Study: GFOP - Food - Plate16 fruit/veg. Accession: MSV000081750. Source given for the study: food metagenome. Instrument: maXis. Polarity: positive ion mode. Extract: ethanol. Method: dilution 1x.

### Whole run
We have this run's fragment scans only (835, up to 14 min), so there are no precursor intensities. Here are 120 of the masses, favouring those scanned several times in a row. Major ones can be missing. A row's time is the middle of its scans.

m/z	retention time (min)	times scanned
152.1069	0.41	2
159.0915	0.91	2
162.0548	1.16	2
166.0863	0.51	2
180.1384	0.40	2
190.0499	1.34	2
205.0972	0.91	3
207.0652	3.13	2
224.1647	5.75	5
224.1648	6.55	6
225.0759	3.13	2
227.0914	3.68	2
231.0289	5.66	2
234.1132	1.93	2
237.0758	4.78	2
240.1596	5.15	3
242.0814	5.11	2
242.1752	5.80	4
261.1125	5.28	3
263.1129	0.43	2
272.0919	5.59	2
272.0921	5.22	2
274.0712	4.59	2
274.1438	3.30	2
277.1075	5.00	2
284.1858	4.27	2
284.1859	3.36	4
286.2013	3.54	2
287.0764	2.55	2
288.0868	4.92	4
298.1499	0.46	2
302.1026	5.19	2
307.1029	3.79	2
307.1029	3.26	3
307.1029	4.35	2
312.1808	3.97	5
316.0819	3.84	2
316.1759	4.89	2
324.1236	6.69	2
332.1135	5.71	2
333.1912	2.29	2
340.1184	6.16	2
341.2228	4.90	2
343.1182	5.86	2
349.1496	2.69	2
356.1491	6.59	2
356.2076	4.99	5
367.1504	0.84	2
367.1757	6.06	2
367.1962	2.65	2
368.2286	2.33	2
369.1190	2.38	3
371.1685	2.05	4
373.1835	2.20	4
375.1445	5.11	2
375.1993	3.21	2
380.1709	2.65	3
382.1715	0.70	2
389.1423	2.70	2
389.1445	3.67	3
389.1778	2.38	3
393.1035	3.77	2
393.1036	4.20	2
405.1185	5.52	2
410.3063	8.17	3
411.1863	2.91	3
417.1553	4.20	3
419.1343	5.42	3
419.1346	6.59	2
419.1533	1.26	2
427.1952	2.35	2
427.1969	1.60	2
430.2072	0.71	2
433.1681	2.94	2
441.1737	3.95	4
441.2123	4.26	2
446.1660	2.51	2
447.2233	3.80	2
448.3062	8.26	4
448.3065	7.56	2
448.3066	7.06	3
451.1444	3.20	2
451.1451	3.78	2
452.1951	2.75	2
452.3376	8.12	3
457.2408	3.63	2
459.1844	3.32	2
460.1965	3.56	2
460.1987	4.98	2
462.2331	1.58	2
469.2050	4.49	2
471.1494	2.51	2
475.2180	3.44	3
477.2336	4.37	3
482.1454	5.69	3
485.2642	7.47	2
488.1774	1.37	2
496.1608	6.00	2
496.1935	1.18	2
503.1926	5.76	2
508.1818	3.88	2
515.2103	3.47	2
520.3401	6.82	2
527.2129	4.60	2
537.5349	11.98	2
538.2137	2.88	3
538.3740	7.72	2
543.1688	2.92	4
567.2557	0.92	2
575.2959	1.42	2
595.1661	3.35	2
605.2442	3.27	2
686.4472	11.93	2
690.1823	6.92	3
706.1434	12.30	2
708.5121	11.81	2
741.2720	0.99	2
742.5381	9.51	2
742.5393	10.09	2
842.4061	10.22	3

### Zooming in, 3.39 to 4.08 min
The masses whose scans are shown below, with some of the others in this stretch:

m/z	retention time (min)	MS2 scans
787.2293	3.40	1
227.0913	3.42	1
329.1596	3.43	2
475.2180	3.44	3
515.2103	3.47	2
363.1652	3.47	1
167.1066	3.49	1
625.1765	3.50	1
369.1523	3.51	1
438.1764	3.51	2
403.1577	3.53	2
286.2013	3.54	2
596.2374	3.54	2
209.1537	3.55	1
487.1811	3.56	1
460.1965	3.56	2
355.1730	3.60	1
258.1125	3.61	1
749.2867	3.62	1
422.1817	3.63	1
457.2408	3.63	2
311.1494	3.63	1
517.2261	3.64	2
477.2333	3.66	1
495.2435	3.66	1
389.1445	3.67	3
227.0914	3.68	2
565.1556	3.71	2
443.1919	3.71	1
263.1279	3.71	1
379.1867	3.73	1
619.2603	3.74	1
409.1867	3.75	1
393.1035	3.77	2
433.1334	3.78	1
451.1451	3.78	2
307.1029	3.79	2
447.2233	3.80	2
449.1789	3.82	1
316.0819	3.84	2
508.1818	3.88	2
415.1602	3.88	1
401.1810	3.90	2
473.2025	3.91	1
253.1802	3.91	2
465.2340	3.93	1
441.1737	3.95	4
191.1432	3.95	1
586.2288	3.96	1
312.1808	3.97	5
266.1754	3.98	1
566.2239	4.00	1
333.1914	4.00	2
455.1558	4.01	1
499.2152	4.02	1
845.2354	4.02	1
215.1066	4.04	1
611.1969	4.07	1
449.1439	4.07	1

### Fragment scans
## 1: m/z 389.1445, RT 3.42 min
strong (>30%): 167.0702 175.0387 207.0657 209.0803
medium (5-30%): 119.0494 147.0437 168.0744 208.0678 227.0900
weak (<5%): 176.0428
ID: C17H25O10+; most likely C17H24O10 as [M+H]+. No structure assigned.
Chance of each structure for C17H24O10 [M+H]+: 0.29 COc1cc(C=CC(=O)OCC(O)C(O)C(O)C(O)CO)cc(OC)c1O | 0.71 something else
Peaks: 209.0803 C11H13O4+ loss of C6H12O6 | 207.0657 C11H11O4+ loss of C6H14O6 | 175.0387 C10H7O3+ | 167.0702 C9H11O3+ | 147.0437 C9H7O2+ | 119.0494 C8H7O+

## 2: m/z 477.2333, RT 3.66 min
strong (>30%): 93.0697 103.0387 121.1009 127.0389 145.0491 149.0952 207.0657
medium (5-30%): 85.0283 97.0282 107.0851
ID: C22H37O11+; most likely C22H36O11 as [M+H]+. No structure assigned.
Peaks: 207.0657 C11H11O4+ | 149.0952 C10H13O+ | 145.0491 C6H9O4+ | 127.0389 C6H7O3+ | 121.1009 C9H13+ | 107.0851 C8H11+ | 103.0387 C4H7O3+ | 97.0282 C5H5O2+ | 93.0697 C7H9+ | 85.0283 C4H5O2+

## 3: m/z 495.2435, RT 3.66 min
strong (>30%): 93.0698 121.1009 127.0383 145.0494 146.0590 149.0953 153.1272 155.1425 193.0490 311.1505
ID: Ion formula probably C22H39O12+.
Peaks: 193.0490 C10H9O4+ | 155.1425 C10H19O+ | 153.1272 C10H17O+ | 149.0953 C10H13O+ | 145.0494 C6H9O4+ | 127.0383 C6H7O3+ | 121.1009 C9H13+ | 93.0698 C7H9+

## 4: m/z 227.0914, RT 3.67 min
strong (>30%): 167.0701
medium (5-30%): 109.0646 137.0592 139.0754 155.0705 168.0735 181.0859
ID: C11H15O5+; most likely C11H14O5 as [M+H]+. No structure assigned.
Peaks: 181.0859 C10H13O3+ loss of CH2O2 | 167.0701 C9H11O3+ loss of C2H4O2 | 155.0705 C8H11O3+ loss of C3H4O2 | 139.0754 C8H11O2+ loss of C3H4O3 | 137.0592 C8H9O2+ loss of C3H6O3 | 109.0646 C7H9O+ loss of C4H6O4

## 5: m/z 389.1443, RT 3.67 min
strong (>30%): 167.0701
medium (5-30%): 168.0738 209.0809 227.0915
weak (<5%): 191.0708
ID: C17H25O10+; most likely C17H24O10 as [M+H]+. No structure assigned.
Peaks: 227.0915 C11H15O5+ loss of C6H10O5 | 209.0809 C11H13O4+ loss of C6H12O6 | 191.0708 C11H11O3+ loss of C6H14O7 | 167.0701 C9H11O3+

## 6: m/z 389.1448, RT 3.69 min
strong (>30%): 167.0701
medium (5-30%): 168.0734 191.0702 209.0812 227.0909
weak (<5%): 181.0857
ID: C17H25O10+; most likely C17H24O10 as [M+H]+. No structure assigned.
Peaks: 227.0909 C11H15O5+ loss of C6H10O5 | 209.0812 C11H13O4+ loss of C6H12O6 | 191.0702 C11H11O3+ loss of C6H14O7 | 181.0857 C10H13O3+ | 167.0701 C9H11O3+

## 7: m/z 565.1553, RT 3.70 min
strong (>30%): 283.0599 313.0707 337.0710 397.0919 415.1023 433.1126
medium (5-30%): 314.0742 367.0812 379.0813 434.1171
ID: C26H29O14+; most likely C26H28O14 as [M+H]+. No structure assigned.
Chance of each structure for C26H28O14 [M+H]+: 0.34 O=c1cc(-c2ccc(O)cc2)oc2c(C3OC(CO)C(O)C(O)C3OC3OCC(O)C(O)C3O)c(O)cc(O)c12 | 0.13 Isovitexin 2''-O-arabinoside, O=c1cc(-c2ccc(O)cc2)oc2cc(O)c(C3OC(CO)C(O)C(O)C3OC3OCC(O)C(O)C3O)c(O)c12 | 0.53 something else
Peaks: 433.1126 C21H21O10+ loss of C5H8O4 | 415.1023 C21H19O9+ loss of C5H10O5 | 397.0919 C21H17O8+ loss of C5H12O6 | 367.0812 C20H15O7+ loss of C6H14O7 | 337.0710 C19H13O6+ | 313.0707 C17H13O6+ | 283.0599 C16H11O5+

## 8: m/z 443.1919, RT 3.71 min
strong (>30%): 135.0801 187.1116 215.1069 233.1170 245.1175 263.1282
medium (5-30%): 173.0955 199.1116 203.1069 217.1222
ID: C21H31O10+; most likely C21H30O10 as [M+H]+. No structure assigned. Class: Prenol lipids.
Chance of each structure for C21H30O10 [M+H]+: 0.08 CC(C=CC1(O)C(C)=CC(=O)CC1(C)COC1OC(CO)C(O)C(O)C1O)=CC(=O)O | 0.05 CC(C=CC1(O)C(COC2OC(CO)C(O)C(O)C2O)=CC(=O)CC1(C)C)=CC(=O)O | 0.87 something else
Peaks: 263.1282 C15H19O4+ loss of C6H12O6 | 245.1175 C15H17O3+ loss of C6H14O7 | 233.1170 C14H17O3+ | 217.1222 C14H17O2+ | 215.1069 C14H15O2+ | 203.1069 C13H15O2+ | 199.1116 C14H15O+ | 187.1116 C13H15O+ | 173.0955 C12H13O+ | 135.0801 C9H11O+

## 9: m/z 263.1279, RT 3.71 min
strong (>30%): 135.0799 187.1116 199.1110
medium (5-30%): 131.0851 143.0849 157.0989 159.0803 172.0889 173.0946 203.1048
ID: Ion formula C15H19O4+; adduct and structure open.
Peaks: 199.1110 C14H15O+ loss of CH2O2 + H2O | 187.1116 C13H15O+ loss of C2H4O3 | 172.0889 C12H12O+• | 159.0803 C11H11O+ loss of C4H8O3 | 143.0849 C11H11+ loss of C4H8O4 | 135.0799 C9H11O+ loss of C6H8O3 | 131.0851 C10H11+ loss of C5H8O4

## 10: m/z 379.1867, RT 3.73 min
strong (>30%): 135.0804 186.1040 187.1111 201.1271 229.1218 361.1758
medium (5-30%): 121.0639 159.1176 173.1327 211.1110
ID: C19H27N2O6+; most likely C19H26N2O6 as [M+H]+. No structure assigned.
Chance of each structure for C19H26N2O6 [M+H]+: 0.41 CC(C=CC1(O)C(C)=CC(=O)CC1(C)C)=CC(=O)NC(CC(N)=O)C(=O)O | 0.59 something else
Peaks: 361.1758 C19H25N2O5+ loss of H2O | 229.1218 C15H17O2+ loss of C4H10N2O4 | 211.1110 C15H15O+ loss of C4H12N2O5 | 201.1271 C14H17O+ loss of C5H10N2O5 | 187.1111 C13H15O+ loss of C6H12N2O5 | 186.1040 C13H14O+• | 173.1327 C13H17+ | 159.1176 C12H15+ | 135.0804 C9H11O+ | 121.0639 C8H9O+

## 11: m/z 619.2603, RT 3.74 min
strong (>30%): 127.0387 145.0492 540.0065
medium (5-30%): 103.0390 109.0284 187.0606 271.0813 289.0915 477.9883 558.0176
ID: C28H43O15+; most likely C28H42O15 as [M+H]+. No structure assigned.
Peaks: 289.0915 C12H17O8+ | 271.0813 C12H15O7+ | 187.0606 C8H11O5+ | 145.0492 C6H9O4+ | 127.0387 C6H7O3+ | 109.0284 C6H5O2+ | 103.0390 C4H7O3+

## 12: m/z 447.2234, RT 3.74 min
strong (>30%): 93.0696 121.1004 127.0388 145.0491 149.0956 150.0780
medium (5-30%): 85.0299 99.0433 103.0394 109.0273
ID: C21H35O10+; most likely C21H34O10 as [M+H]+. No structure assigned.
Peaks: 149.0956 C10H13O+ | 145.0491 C6H9O4+ | 127.0388 C6H7O3+ | 121.1004 C9H13+ | 103.0394 C4H7O3+ | 99.0433 C5H7O2+ | 93.0696 C7H9+

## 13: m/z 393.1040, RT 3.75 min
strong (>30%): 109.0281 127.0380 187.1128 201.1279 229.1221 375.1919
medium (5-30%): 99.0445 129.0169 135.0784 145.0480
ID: Ion formula probably C15H21O12+. This scan alone may not settle the call.
Peaks: 127.0380 C6H7O3+ | 109.0281 C6H5O2+ | 99.0445 C5H7O2+

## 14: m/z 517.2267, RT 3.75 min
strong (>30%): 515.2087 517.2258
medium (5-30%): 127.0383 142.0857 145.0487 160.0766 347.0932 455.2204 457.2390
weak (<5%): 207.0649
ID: Ion formula probably C22H38NaO12+.

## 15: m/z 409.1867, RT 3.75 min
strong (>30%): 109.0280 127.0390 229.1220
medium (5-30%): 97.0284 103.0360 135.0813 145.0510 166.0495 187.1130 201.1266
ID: Ion formula probably C21H29O8+.
Peaks: 229.1220 C15H17O2+ loss of C6H12O6 | 201.1266 C14H17O+ | 127.0390 C6H7O3+ | 109.0280 C6H5O2+ | 97.0284 C5H5O2+

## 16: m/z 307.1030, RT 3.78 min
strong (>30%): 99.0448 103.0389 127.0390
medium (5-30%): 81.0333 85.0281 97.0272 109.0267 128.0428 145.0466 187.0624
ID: Ion formula probably C12H19O9+. The call may need more than this one scan.
Chance of each structure for C12H20O10 [M+H-H2O]+: 0.21 CC(O)(CC(=O)O)CC(=O)OCC1OC(O)C(O)C(O)C1O | 0.79 something else
Peaks: 127.0390 C6H7O3+ loss of C6H12O6 | 103.0389 C4H7O3+ | 99.0448 C5H7O2+ | 85.0281 C4H5O2+ | 81.0333 C5H5O+

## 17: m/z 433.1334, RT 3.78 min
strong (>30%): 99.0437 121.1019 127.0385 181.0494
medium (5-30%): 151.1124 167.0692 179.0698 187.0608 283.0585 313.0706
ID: Ion formula probably C18H25O12+. This ion alone may not settle the call.
Peaks: 313.0706 C17H13O6+ | 187.0608 C8H11O5+ | 181.0494 C9H9O4+ | 179.0698 C10H11O3+ | 167.0692 C9H11O3+ | 151.1124 C10H15O+ | 127.0385 C6H7O3+ | 121.1019 C9H13+ | 99.0437 C5H7O2+

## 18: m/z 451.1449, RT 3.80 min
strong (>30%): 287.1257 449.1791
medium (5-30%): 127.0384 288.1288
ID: Ion formula C18H27O13+; adduct and structure open. This scan alone may not settle the call.

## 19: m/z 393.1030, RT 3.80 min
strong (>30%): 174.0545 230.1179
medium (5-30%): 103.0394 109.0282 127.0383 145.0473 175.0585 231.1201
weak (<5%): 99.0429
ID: Ion formula C15H21O12+; adduct and structure open. This scan alone may not settle the call. Some main peaks are unassigned, so the spectrum may be mixed.

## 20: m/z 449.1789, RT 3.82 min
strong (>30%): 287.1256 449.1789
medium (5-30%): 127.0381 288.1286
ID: C21H30NaO9+; most likely C21H30O9 as [M+Na]+. No structure assigned.
Peaks: 449.1789 C21H30NaO9+ precursor | 287.1256 C15H20NaO4+ loss of C6H10O5 | 127.0381 C6H7O3+

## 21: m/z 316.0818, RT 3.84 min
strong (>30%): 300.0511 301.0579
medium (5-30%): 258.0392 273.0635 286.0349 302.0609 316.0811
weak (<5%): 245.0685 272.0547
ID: C16H14NO6+; most likely C16H13NO6 as [M+H]+. No structure assigned.
Peaks: 316.0811 C16H14NO6+ precursor | 301.0579 C15H11NO6+• | 300.0511 C15H10NO6+ loss of CH4 | 286.0349 C14H8NO6+ loss of C2H6 | 272.0547 C14H10NO5+ loss of C2H4O | 258.0392 C13H8NO5+ loss of C3H6O

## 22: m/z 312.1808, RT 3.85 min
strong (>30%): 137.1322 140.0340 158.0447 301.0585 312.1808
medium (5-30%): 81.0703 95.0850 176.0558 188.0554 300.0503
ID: C16H26NO5+; most likely C16H25NO5 as [M+H]+. No structure assigned.
Peaks: 312.1808 C16H26NO5+ precursor | 188.0554 C7H10NO5+ loss of C9H16 | 176.0558 C6H10NO5+ loss of C10H16 | 158.0447 C6H8NO4+ loss of C10H18O | 140.0340 C6H6NO3+ loss of C10H20O2 | 137.1322 C10H17+ loss of C6H9NO5 | 95.0850 C7H11+ | 81.0703 C6H9+

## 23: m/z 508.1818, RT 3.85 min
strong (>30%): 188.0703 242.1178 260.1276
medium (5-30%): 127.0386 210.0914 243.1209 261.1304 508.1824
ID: Ion formula C24H30NO11+; adduct and structure open. Class: Quinolines and derivatives.
Peaks: 508.1824 C24H30NO11+ precursor | 260.1276 C15H18NO3+ | 242.1178 C15H16NO2+ | 210.0914 C14H12NO+ | 188.0703 C11H10NO2+ | 127.0386 C6H7O3+

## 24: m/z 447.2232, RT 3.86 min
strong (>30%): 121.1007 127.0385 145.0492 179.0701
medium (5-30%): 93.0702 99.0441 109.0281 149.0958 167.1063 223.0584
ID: C21H35O10+; most likely C21H34O10 as [M+H]+. No structure assigned.
Peaks: 179.0701 C10H11O3+ | 167.1063 C10H15O2+ | 149.0958 C10H13O+ | 145.0492 C6H9O4+ | 127.0385 C6H7O3+ | 121.1007 C9H13+ | 109.0281 C6H5O2+ | 99.0441 C5H7O2+ | 93.0702 C7H9+

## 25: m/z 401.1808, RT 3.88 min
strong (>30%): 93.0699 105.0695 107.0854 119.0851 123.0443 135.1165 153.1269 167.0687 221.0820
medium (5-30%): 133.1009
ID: C19H29O9+; most likely C19H28O9 as [M+H]+. No structure assigned.
Peaks: 153.1269 C10H17O+ | 135.1165 C10H15+ | 133.1009 C10H13+ | 123.0443 C7H7O2+ | 119.0851 C9H11+ | 107.0854 C8H11+ | 105.0695 C8H9+ | 93.0699 C7H9+

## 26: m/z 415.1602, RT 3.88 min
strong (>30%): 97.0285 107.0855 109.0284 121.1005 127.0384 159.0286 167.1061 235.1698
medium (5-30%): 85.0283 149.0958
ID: C19H27O10+; most likely C19H26O10 as [M+H]+. No structure assigned.
Peaks: 235.1698 C15H23O2+ loss of C4H4O8 | 167.1061 C10H15O2+ | 159.0286 C6H7O5+ | 149.0958 C10H13O+ | 127.0384 C6H7O3+ | 121.1005 C9H13+ | 109.0284 C6H5O2+ | 107.0855 C8H11+ | 97.0285 C5H5O2+ | 85.0283 C4H5O2+

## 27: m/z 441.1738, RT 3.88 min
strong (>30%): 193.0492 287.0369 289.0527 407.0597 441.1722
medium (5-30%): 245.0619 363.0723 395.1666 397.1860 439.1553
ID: C19H30NaO10+; most likely C19H30O10 as [M+Na]+. No structure assigned. This scan alone may not settle the call.
Chance of each structure for C19H30O10 [M+Na]+: 0.14 CC(C)C1=CC(OC2OC(COC(=O)CC(=O)O)C(O)C(O)C2O)C(C)(O)CC1 | 0.04 C=CC(C)(O)CCC=C(C)COC1OC(COC(=O)CC(=O)O)C(O)C(O)C1O (in silico) | 0.82 something else
Peaks: 441.1722 C19H30NaO10+ precursor | 395.1666 C18H28NaO8+ loss of CH2O2 | 289.0527 C9H14NaO9+ loss of C10H16O | 287.0369 C9H12NaO9+ loss of C10H18O | 193.0492 C10H9O4+

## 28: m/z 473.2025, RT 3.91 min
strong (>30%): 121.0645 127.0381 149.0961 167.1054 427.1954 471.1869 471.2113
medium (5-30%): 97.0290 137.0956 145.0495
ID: Ion formula C22H33O11+; adduct and structure open.
Peaks: 427.1954 C21H31O9+ loss of CH2O2 | 149.0961 C10H13O+ | 145.0495 C6H9O4+ | 137.0956 C9H13O+ | 127.0381 C6H7O3+ | 121.0645 C8H9O+ | 97.0290 C5H5O2+

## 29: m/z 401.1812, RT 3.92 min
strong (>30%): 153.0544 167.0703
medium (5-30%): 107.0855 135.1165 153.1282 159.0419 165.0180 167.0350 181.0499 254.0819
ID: C19H29O9+; most likely C19H28O9 as [M+H]+. No structure assigned. This scan alone may not settle the call.
Peaks: 181.0499 C9H9O4+ | 167.0703 C9H11O3+ | 165.0180 C8H5O4+ | 153.1282 C10H17O+ | 153.0544 C8H9O3+ | 135.1165 C10H15+ | 107.0855 C8H11+

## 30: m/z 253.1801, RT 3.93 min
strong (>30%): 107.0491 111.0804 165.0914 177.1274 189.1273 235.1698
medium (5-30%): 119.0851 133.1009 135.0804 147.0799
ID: Ion formula C15H25O3+; adduct and structure open.
Peaks: 235.1698 C15H23O2+ loss of H2O | 189.1273 C13H17O+ | 177.1274 C12H17O+ loss of C3H8O2 | 165.0914 C10H13O2+ loss of C5H12O | 135.0804 C9H11O+ loss of C6H14O2 | 133.1009 C10H13+ loss of C5H12O3 | 119.0851 C9H11+ loss of C6H14O3 | 111.0804 C7H11O+ loss of C8H14O2 | 107.0491 C7H7O+ loss of C8H18O2

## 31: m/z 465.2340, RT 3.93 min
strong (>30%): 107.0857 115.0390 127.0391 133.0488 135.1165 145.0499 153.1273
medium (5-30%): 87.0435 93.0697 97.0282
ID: C21H37O11+; most likely C21H36O11 as [M+H]+. No structure assigned.
Peaks: 153.1273 C10H17O+ | 145.0499 C6H9O4+ | 135.1165 C10H15+ | 133.0488 C5H9O4+ | 127.0391 C6H7O3+ | 115.0390 C5H7O3+ | 107.0857 C8H11+ | 97.0282 C5H5O2+ | 93.0697 C7H9+ | 87.0435 C4H7O2+

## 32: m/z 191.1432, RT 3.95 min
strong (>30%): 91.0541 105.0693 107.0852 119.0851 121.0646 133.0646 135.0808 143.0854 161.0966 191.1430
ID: Ion formula C13H19O+; adduct and structure open.
Peaks: 191.1430 C13H19O+ precursor | 161.0966 C11H13O+ loss of C2H6 | 143.0854 C11H11+ | 135.0808 C9H11O+ loss of C4H8 | 133.0646 C9H9O+ loss of C4H10 | 121.0646 C8H9O+ loss of C5H10 | 119.0851 C9H11+ loss of C4H8O | 107.0852 C8H11+ loss of C5H8O | 105.0693 C8H9+ loss of C5H10O | 91.0541 C7H7+ loss of C6H12O

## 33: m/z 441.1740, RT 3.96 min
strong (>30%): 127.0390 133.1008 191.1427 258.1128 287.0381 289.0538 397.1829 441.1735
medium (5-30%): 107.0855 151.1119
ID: C19H30NaO10+; most likely C19H30O10 as [M+Na]+. No structure assigned. This scan alone may not settle the call.
Chance of each structure for C19H30O10 [M+Na]+: 0.15 CC(C)C1=CC(OC2OC(COC(=O)CC(=O)O)C(O)C(O)C2O)C(C)(O)CC1 | 0.04 C=CC(C)(O)CCC=C(C)COC1OC(COC(=O)CC(=O)O)C(O)C(O)C1O (in silico) | 0.81 something else
Peaks: 441.1735 C19H30NaO10+ precursor | 397.1829 C18H30NaO8+ loss of CO2 | 289.0538 C9H14NaO9+ loss of C10H16O | 287.0381 C9H12NaO9+ loss of C10H18O | 191.1427 C13H19O+ | 151.1119 C10H15O+ | 133.1008 C10H13+ | 127.0390 C6H7O3+ | 107.0855 C8H11+

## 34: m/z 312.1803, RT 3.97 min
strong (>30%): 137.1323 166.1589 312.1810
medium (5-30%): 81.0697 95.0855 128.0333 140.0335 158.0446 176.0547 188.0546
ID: Ion formula C16H26NO5+; adduct and structure open.
Peaks: 312.1810 C16H26NO5+ precursor | 188.0546 C7H10NO5+ loss of C9H16 | 176.0547 C6H10NO5+ loss of C10H16 | 166.1589 C11H20N+ loss of C5H6O5 | 158.0446 C6H8NO4+ loss of C10H18O | 140.0335 C6H6NO3+ loss of C10H20O2 | 137.1323 C10H17+ loss of C6H9NO5 | 128.0333 C5H6NO3+ loss of C11H20O2 | 95.0855 C7H11+ | 81.0697 C6H9+

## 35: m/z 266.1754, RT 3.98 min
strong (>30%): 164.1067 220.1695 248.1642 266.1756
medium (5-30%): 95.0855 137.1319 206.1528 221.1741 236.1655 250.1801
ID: C15H24NO3+; most likely C15H23NO3 as [M+H]+. No structure assigned.
Peaks: 266.1756 C15H24NO3+ precursor | 248.1642 C15H22NO2+ loss of H2O | 220.1695 C14H22NO+ loss of CH2O2 | 206.1528 C13H20NO+ loss of C2H4O2 | 164.1067 C10H14NO+ loss of C5H10O2 | 137.1319 C10H17+ loss of C5H7NO3 | 95.0855 C7H11+ loss of C8H13NO3

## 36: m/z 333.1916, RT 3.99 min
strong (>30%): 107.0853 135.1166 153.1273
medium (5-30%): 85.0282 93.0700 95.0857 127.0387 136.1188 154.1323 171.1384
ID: C16H29O7+; most likely C16H28O7 as [M+H]+. No structure assigned. Class: Prenol lipids.
Peaks: 171.1384 C10H19O2+ loss of C6H10O5 | 153.1273 C10H17O+ loss of C6H12O6 | 135.1166 C10H15+ loss of C6H14O7 | 127.0387 C6H7O3+ | 107.0853 C8H11+ | 95.0857 C7H11+ | 93.0700 C7H9+ | 85.0282 C4H5O2+

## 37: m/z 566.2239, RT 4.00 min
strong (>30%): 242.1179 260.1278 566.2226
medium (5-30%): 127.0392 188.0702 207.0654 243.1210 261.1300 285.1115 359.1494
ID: Ion formula probably C27H36NO12+.
Peaks: 566.2226 C27H36NO12+ precursor | 359.1494 C20H23O6+ | 285.1115 C17H17O4+ | 260.1278 C15H18NO3+ | 242.1179 C15H16NO2+ | 207.0654 C11H11O4+ | 188.0702 C11H10NO2+ | 127.0392 C6H7O3+

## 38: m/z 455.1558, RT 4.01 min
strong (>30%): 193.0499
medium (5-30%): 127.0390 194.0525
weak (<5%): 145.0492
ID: C21H27O11+; most likely C21H26O11 as [M+H]+. No structure assigned.
Peaks: 193.0499 C10H9O4+ | 145.0492 C6H9O4+ | 127.0390 C6H7O3+

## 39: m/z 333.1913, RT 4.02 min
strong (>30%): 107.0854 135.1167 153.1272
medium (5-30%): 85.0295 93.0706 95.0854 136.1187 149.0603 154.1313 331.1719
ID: Precursor loses C6H12O6 to 153.1272. Fragments with one fitting formula: 153.1272 C10H17O+, 135.1167 C10H15+, 107.0854 C8H11+, 95.0854 C7H11+. Candidate ion formulas, none certain: C16H29O7+ 0.29.

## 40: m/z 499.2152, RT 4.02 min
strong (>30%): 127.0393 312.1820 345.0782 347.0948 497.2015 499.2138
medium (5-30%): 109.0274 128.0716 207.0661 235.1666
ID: Ion formula probably C22H36NaO11+.
Peaks: 499.2138 C22H36NaO11+ precursor | 347.0948 C12H20NaO10+ loss of C10H16O | 345.0782 C12H18NaO10+ loss of C10H18O | 235.1666 C13H24NaO2+ | 127.0393 C6H7O3+ | 109.0274 C6H5O2+

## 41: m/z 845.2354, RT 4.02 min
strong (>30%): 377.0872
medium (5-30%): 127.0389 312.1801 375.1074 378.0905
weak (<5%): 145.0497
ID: Ion formula C36H45O23+; adduct and structure open.
Peaks: 377.0872 C18H17O9+ | 375.1074 C19H19O8+ | 145.0497 C6H9O4+ | 127.0389 C6H7O3+

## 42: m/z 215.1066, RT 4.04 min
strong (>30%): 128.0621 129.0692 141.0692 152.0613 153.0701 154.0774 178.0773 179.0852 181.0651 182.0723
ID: Ion formula C14H15O2+; adduct and structure open.
Peaks: 182.0723 C13H10O+• | 181.0651 C13H9O+ | 179.0852 C14H11+ loss of 2 H2O | 178.0773 C14H10+• | 154.0774 C12H10+• | 153.0701 C12H9+ loss of C2H6O2 | 152.0613 C12H8+• | 141.0692 C11H9+ loss of C3H6O2 | 129.0692 C10H9+ loss of C4H6O2 | 128.0621 C10H8+•

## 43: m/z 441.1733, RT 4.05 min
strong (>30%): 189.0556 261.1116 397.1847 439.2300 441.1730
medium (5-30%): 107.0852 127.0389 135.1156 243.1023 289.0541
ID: Ion formula C19H30NaO10+; adduct and structure open. This scan alone may not settle the call.

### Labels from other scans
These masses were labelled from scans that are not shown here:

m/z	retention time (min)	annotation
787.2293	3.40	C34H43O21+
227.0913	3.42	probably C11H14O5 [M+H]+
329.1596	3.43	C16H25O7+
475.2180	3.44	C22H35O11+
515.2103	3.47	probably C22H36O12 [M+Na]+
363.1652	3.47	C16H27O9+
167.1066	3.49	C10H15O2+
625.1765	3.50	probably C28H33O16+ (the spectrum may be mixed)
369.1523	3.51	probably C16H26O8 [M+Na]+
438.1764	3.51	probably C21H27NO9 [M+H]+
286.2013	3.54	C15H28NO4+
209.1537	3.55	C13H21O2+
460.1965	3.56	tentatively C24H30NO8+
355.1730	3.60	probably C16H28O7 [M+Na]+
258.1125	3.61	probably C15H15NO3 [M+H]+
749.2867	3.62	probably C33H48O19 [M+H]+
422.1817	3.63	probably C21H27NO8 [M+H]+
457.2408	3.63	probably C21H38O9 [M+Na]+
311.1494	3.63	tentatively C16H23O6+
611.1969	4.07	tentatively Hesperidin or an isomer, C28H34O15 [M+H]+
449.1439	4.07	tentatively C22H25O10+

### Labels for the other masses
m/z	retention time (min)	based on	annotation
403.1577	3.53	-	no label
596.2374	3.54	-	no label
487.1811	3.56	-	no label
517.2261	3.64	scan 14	tentatively C22H38NaO12+
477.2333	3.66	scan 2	probably C22H36O11 [M+H]+
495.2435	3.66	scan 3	tentatively C22H39O12+
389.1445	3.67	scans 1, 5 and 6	probably C17H24O10 [M+H]+
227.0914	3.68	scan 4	probably C11H14O5 [M+H]+
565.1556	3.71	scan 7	probably C26H28O14 [M+H]+
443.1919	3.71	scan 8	probably C21H30O10 [M+H]+
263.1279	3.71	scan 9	C15H19O4+
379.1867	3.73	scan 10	probably C19H26N2O6 [M+H]+
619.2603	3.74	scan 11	probably C28H42O15 [M+H]+
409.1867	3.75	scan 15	tentatively C21H29O8+
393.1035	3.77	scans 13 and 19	tentatively C15H21O12+
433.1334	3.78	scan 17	tentatively C18H25O12+
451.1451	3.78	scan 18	probably C18H27O13+
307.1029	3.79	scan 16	tentatively C12H19O9+
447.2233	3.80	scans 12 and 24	probably C21H34O10 [M+H]+
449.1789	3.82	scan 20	probably C21H30O9 [M+Na]+
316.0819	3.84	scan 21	probably C16H13NO6 [M+H]+
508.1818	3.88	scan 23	C24H30NO11+
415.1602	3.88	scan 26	probably C19H26O10 [M+H]+
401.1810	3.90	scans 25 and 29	probably C19H28O9 [M+H]+
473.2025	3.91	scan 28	C22H33O11+
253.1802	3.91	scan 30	C15H25O3+
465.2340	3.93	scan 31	probably C21H36O11 [M+H]+
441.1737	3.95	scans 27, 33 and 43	probably C19H30O10 [M+Na]+
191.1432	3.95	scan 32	C13H19O+
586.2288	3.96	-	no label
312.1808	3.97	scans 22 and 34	probably C16H25NO5 [M+H]+
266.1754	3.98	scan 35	probably C15H23NO3 [M+H]+
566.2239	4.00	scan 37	tentatively C27H36NO12+
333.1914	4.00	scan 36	probably C16H28O7 [M+H]+
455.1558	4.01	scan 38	probably C21H26O11 [M+H]+
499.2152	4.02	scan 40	tentatively C22H36NaO11+
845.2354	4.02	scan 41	C36H45O23+
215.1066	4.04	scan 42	C14H15O2+